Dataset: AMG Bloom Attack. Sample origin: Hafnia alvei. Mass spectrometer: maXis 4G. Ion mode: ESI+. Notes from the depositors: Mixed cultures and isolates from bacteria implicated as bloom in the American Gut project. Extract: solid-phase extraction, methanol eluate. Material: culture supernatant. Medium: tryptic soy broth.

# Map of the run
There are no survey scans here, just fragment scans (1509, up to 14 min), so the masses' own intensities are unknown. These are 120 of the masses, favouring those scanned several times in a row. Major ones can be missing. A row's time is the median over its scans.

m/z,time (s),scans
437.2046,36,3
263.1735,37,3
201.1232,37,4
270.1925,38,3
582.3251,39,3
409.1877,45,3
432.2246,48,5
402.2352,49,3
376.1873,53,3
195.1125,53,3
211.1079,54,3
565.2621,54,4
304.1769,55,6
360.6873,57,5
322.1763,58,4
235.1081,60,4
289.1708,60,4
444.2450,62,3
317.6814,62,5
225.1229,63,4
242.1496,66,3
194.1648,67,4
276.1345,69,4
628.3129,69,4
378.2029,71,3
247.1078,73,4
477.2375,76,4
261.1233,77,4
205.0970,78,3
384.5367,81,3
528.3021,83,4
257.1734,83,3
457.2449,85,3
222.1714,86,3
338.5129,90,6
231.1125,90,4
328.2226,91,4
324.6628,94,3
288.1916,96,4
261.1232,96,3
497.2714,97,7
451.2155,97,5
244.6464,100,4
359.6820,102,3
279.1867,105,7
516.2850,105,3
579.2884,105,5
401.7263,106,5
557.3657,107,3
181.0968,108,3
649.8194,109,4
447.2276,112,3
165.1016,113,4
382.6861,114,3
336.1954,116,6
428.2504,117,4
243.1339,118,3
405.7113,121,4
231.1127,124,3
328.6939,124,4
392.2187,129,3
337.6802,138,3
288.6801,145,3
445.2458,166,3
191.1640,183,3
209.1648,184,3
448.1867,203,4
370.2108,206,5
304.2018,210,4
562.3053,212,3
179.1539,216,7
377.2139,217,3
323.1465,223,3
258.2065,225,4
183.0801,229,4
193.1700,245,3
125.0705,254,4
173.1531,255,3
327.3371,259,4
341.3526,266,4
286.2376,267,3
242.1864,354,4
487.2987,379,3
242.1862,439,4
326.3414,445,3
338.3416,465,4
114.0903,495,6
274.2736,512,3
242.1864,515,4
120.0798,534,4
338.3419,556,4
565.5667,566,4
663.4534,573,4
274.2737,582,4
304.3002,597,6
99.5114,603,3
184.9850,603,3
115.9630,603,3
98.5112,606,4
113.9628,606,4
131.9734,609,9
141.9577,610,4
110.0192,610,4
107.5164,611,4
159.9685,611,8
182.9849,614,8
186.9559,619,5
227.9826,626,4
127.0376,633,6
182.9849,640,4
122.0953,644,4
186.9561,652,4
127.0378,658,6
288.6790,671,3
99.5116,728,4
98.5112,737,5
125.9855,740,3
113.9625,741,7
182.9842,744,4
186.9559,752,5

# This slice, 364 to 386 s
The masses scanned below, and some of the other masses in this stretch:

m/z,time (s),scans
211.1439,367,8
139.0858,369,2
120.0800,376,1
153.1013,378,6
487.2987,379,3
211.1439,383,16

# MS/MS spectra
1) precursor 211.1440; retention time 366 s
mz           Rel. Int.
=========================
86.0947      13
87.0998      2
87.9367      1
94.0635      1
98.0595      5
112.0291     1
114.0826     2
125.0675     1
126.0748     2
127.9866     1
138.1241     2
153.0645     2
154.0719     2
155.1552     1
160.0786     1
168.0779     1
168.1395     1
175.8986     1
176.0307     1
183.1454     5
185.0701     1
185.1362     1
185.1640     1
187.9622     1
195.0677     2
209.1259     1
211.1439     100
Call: Composition C11H19N2O2+; not identified further. Likely class: Carboxylic acids and derivatives.
Assigned peaks: 211.1439 = C11H19N2O2+ precursor | 153.0645 = C7H9N2O2+ loss of C4H10 | 98.0595 = C5H8NO+ | 94.0635 = C6H8N+ | 86.0947 = C5H12N+
Chance of each structure for C11H18N2O2 [M+H]+: Cyclo(proline-leucine), CC(C)CC1NC(=O)C2CCCN2C1=O (25%) | CCCCC1NC(=O)C2CCCN2C1=O (7%) | other (68%)

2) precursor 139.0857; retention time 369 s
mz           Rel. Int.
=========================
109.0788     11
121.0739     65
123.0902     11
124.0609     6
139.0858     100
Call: Likely formula C7H10N2O ([M+H]+, ion C7H11N2O+).
Assigned peaks: 139.0858 = C7H11N2O+ precursor | 121.0739 = C7H9N2+ loss of H2O
Chance of each structure for C7H10N2O [M+H]+: CCc1cncc(CO)n1 (in silico) (15%) | (5-ethenyl-1-methylimidazol-2-yl)methanol, C=Cc1cnc(CO)n1C (3%) | other (82%)

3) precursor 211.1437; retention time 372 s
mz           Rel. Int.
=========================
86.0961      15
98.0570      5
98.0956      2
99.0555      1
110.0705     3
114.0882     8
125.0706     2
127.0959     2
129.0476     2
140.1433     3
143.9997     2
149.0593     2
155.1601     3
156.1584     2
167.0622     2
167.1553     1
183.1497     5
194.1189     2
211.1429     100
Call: Tentatively Cyclo(proline-leucine), CC(C)CC1NC(=O)C2CCCN2C1=O or a related isomer (C11H18N2O2, [M+H]+). Likely class: Carboxylic acids and derivatives.
Assigned peaks: 211.1429 = C11H19N2O2+ precursor | 183.1497 = C10H19N2O+ loss of CO | 140.1433 = C9H18N+ loss of C2HNO2 | 125.0706 = C6H9N2O+ loss of C5H10O | 99.0555 = C4H7N2O+ | 98.0956 = C6H12N+ | 86.0961 = C5H12N+
Chance of each structure for C11H18N2O2 [M+H]+: Cyclo(proline-leucine), CC(C)CC1NC(=O)C2CCCN2C1=O (43%) | CCCCC1NC(=O)C2CCCN2C1=O (12%) | other (45%)

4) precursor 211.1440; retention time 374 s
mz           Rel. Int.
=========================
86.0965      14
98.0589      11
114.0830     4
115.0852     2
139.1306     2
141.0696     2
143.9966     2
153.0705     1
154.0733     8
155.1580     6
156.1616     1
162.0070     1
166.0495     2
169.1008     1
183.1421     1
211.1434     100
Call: Likely formula C11H18N2O2 ([M+H]+, ion C11H19N2O2+). Likely class: Carboxylic acids and derivatives.
Assigned peaks: 211.1434 = C11H19N2O2+ precursor | 115.0852 = C5H11N2O+ loss of C6H8O | 98.0589 = C5H8NO+ | 86.0965 = C5H12N+
Chance of each structure for C11H18N2O2 [M+H]+: Cyclo(proline-leucine), CC(C)CC1NC(=O)C2CCCN2C1=O (15%) | other (85%)

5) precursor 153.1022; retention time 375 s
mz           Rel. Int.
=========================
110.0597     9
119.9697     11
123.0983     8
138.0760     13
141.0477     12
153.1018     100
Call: Tentative composition C8H13N2O+.

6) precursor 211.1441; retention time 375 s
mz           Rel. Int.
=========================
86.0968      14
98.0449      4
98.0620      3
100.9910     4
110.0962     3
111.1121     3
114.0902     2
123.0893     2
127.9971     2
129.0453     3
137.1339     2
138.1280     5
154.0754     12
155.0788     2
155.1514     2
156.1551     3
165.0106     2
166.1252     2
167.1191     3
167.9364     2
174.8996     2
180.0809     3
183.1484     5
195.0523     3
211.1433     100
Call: Tentatively Cyclo(proline-leucine), CC(C)CC1NC(=O)C2CCCN2C1=O or a related isomer (C11H18N2O2, [M+H]+).

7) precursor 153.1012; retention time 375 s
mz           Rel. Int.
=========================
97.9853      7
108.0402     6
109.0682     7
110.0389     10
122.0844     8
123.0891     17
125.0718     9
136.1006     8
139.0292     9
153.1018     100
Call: Tentative composition C8H13N2O+. A better scan would help confirm this.

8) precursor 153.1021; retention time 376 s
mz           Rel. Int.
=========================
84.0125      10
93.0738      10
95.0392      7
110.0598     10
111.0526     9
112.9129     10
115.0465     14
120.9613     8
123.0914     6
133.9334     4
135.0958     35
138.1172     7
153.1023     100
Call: Composition C8H13N2O+; not identified further. A better scan would help confirm this.

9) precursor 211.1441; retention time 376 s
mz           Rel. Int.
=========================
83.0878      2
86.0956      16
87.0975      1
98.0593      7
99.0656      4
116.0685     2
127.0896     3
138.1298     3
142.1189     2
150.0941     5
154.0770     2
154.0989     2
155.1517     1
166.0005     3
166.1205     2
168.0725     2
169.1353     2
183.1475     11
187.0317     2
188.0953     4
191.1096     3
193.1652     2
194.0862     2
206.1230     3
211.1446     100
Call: Composition C11H19N2O2+; not identified further.

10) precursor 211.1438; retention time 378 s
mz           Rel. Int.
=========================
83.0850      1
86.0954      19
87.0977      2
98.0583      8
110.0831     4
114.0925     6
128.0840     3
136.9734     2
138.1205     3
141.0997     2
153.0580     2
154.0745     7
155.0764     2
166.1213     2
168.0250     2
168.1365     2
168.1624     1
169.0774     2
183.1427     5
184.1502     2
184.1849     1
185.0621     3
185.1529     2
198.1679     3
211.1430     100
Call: Tentative composition C11H19N2O2+.
Assigned peaks: 211.1430 = C11H19N2O2+ precursor | 168.1365 = C10H18NO+ loss of HNCO | 166.1213 = C10H16NO+ loss of CH3NO | 98.0583 = C5H8NO+ | 86.0954 = C5H12N+ | 83.0850 = C6H11+
Chance of each structure for C11H18N2O2 [M+H]+: Cyclo(proline-leucine), CC(C)CC1NC(=O)C2CCCN2C1=O (10%) | CCCCC1NC(=O)C2CCCN2C1=O (7%) | other (83%)

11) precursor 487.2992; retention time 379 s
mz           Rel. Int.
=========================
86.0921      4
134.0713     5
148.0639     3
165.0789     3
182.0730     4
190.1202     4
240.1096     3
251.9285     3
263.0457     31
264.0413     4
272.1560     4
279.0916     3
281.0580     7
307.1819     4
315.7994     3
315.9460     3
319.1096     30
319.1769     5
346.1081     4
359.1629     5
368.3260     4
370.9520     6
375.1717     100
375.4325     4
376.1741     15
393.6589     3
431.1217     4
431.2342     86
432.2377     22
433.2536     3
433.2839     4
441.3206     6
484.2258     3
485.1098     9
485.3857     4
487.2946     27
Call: [M+H]+ of C29H43O4P; best candidate, uncertain: CC(C)(C)c1cc2c(c(C(C)(C)C)c1)OP(=O)(O)Oc1c(cc(C(C)(C)C)cc1C(C)(C)C)C2. Likely class: Organic phosphoric acids and derivatives.
Assigned peaks: 487.2946 = C29H44O4P+ precursor | 431.2342 = C25H36O4P+ loss of C4H8 | 375.1717 = C21H28O4P+ | 319.1096 = C17H20O4P+
Chance of each structure for C29H43O4P [M+H]+: CC(C)(C)c1cc2c(c(C(C)(C)C)c1)OP(=O)(O)Oc1c(cc(C(C)(C)C)cc1C(C)(C)C)C2 (53%) | COP1(=O)Oc2c(cc(C(C)(C)C)cc2C(C)(C)C)-c2cc(C(C)(C)C)cc(C(C)(C)C)c2O1 (3%) | CC(C)(C)c1cc(C(C)(C)C)c2cc1Cc1cc(c(C(C)(C)C)cc1C(C)(C)C)OP(=O)(O)O2 (3%) | other (41%)

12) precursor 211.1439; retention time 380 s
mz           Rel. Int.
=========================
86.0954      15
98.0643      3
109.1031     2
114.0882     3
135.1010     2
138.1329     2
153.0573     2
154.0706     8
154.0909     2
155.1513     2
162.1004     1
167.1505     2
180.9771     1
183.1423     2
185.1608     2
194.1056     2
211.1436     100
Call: Tentative composition C11H19N2O2+.

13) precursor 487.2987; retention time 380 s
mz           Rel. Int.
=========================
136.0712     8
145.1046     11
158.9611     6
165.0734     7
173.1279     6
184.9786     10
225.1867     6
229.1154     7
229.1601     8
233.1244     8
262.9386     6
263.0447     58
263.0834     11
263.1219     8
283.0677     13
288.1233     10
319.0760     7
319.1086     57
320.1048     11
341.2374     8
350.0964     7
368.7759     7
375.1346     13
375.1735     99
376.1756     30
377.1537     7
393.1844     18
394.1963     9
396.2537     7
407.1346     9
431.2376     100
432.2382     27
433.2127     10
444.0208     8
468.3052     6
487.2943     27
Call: Composition C29H44O4P+; not identified further.

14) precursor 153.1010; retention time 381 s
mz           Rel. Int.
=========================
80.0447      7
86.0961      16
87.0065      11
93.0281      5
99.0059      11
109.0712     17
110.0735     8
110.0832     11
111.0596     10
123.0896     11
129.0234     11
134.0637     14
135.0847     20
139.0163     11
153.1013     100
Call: Tentative composition C8H13N2O+. A better scan would help confirm this.

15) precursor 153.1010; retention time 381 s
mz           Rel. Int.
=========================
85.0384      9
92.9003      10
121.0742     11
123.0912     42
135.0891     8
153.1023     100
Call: Likely formula C8H12N2O ([M+H]+, ion C8H13N2O+).
Assigned peaks: 153.1023 = C8H13N2O+ precursor | 123.0912 = C7H11N2+ loss of CH2O | 121.0742 = C7H9N2+ loss of CH4O | 85.0384 = C3H5N2O+ loss of C5H8

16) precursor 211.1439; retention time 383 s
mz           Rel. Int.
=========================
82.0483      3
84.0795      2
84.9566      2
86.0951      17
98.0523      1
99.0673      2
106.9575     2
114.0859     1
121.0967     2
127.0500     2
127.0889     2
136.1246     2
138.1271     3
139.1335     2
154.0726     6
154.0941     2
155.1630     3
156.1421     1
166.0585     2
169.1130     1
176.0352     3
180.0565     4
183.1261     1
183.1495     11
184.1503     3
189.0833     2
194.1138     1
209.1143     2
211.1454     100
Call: Tentative composition C11H19N2O2+. Likely class: Carboxylic acids and derivatives.
Assigned peaks: 211.1454 = C11H19N2O2+ precursor | 183.1495 = C10H19N2O+ loss of CO | 138.1271 = C9H16N+ loss of C2H3NO2 | 127.0500 = C5H7N2O2+ loss of C6H12 | 121.0967 = C4H13N2O2+ loss of C7H6 | 86.0951 = C5H12N+ | 84.0795 = C5H10N+
Chance of each structure for C11H18N2O2 [M+H]+: Cyclo(proline-leucine), CC(C)CC1NC(=O)C2CCCN2C1=O (12%) | other (88%)

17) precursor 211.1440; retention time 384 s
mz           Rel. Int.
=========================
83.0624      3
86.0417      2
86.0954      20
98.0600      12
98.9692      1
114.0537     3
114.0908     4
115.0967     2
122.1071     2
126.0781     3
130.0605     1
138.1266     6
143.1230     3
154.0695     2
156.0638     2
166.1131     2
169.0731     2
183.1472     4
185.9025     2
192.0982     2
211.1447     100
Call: Tentatively Cyclo(proline-leucine), CC(C)CC1NC(=O)C2CCCN2C1=O or a related isomer (C11H18N2O2, [M+H]+). Likely class: Carboxylic acids and derivatives.
Assigned peaks: 211.1447 = C11H19N2O2+ precursor | 183.1472 = C10H19N2O+ loss of CO | 138.1266 = C9H16N+ loss of C2H3NO2 | 114.0908 = C6H12NO+ loss of C5H7NO | 114.0537 = C5H8NO2+ loss of C6H11N | 98.0600 = C5H8NO+ | 86.0954 = C5H12N+
Chance of each structure for C11H18N2O2 [M+H]+: Cyclo(proline-leucine), CC(C)CC1NC(=O)C2CCCN2C1=O (43%) | CCCCC1NC(=O)C2CCCN2C1=O (10%) | other (47%)

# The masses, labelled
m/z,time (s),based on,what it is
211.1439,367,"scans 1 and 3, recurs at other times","tentatively Cyclo(proline-leucine) or an isomer, C11H18N2O2 [M+H]+ (perhaps background, or a peak's tail)"
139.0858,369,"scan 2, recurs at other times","probably C7H10N2O [M+H]+ (perhaps background, or a peak's tail)"
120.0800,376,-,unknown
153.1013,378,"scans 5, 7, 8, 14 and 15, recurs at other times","probably C8H12N2O [M+H]+ (perhaps background, or a peak's tail)"
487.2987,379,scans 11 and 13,"tentatively CC(C)(C)c1cc2c(c(C(C)(C)C)c1)OP(=O)(O)Oc1c(cc(C(C)(C)C)cc1C(C)(C)C)C2, C29H43O4P [M+H]+, usually a lab contaminant"
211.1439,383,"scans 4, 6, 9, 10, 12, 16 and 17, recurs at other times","tentatively Cyclo(proline-leucine) or an isomer, C11H18N2O2 [M+H]+ (perhaps background, or a peak's tail)"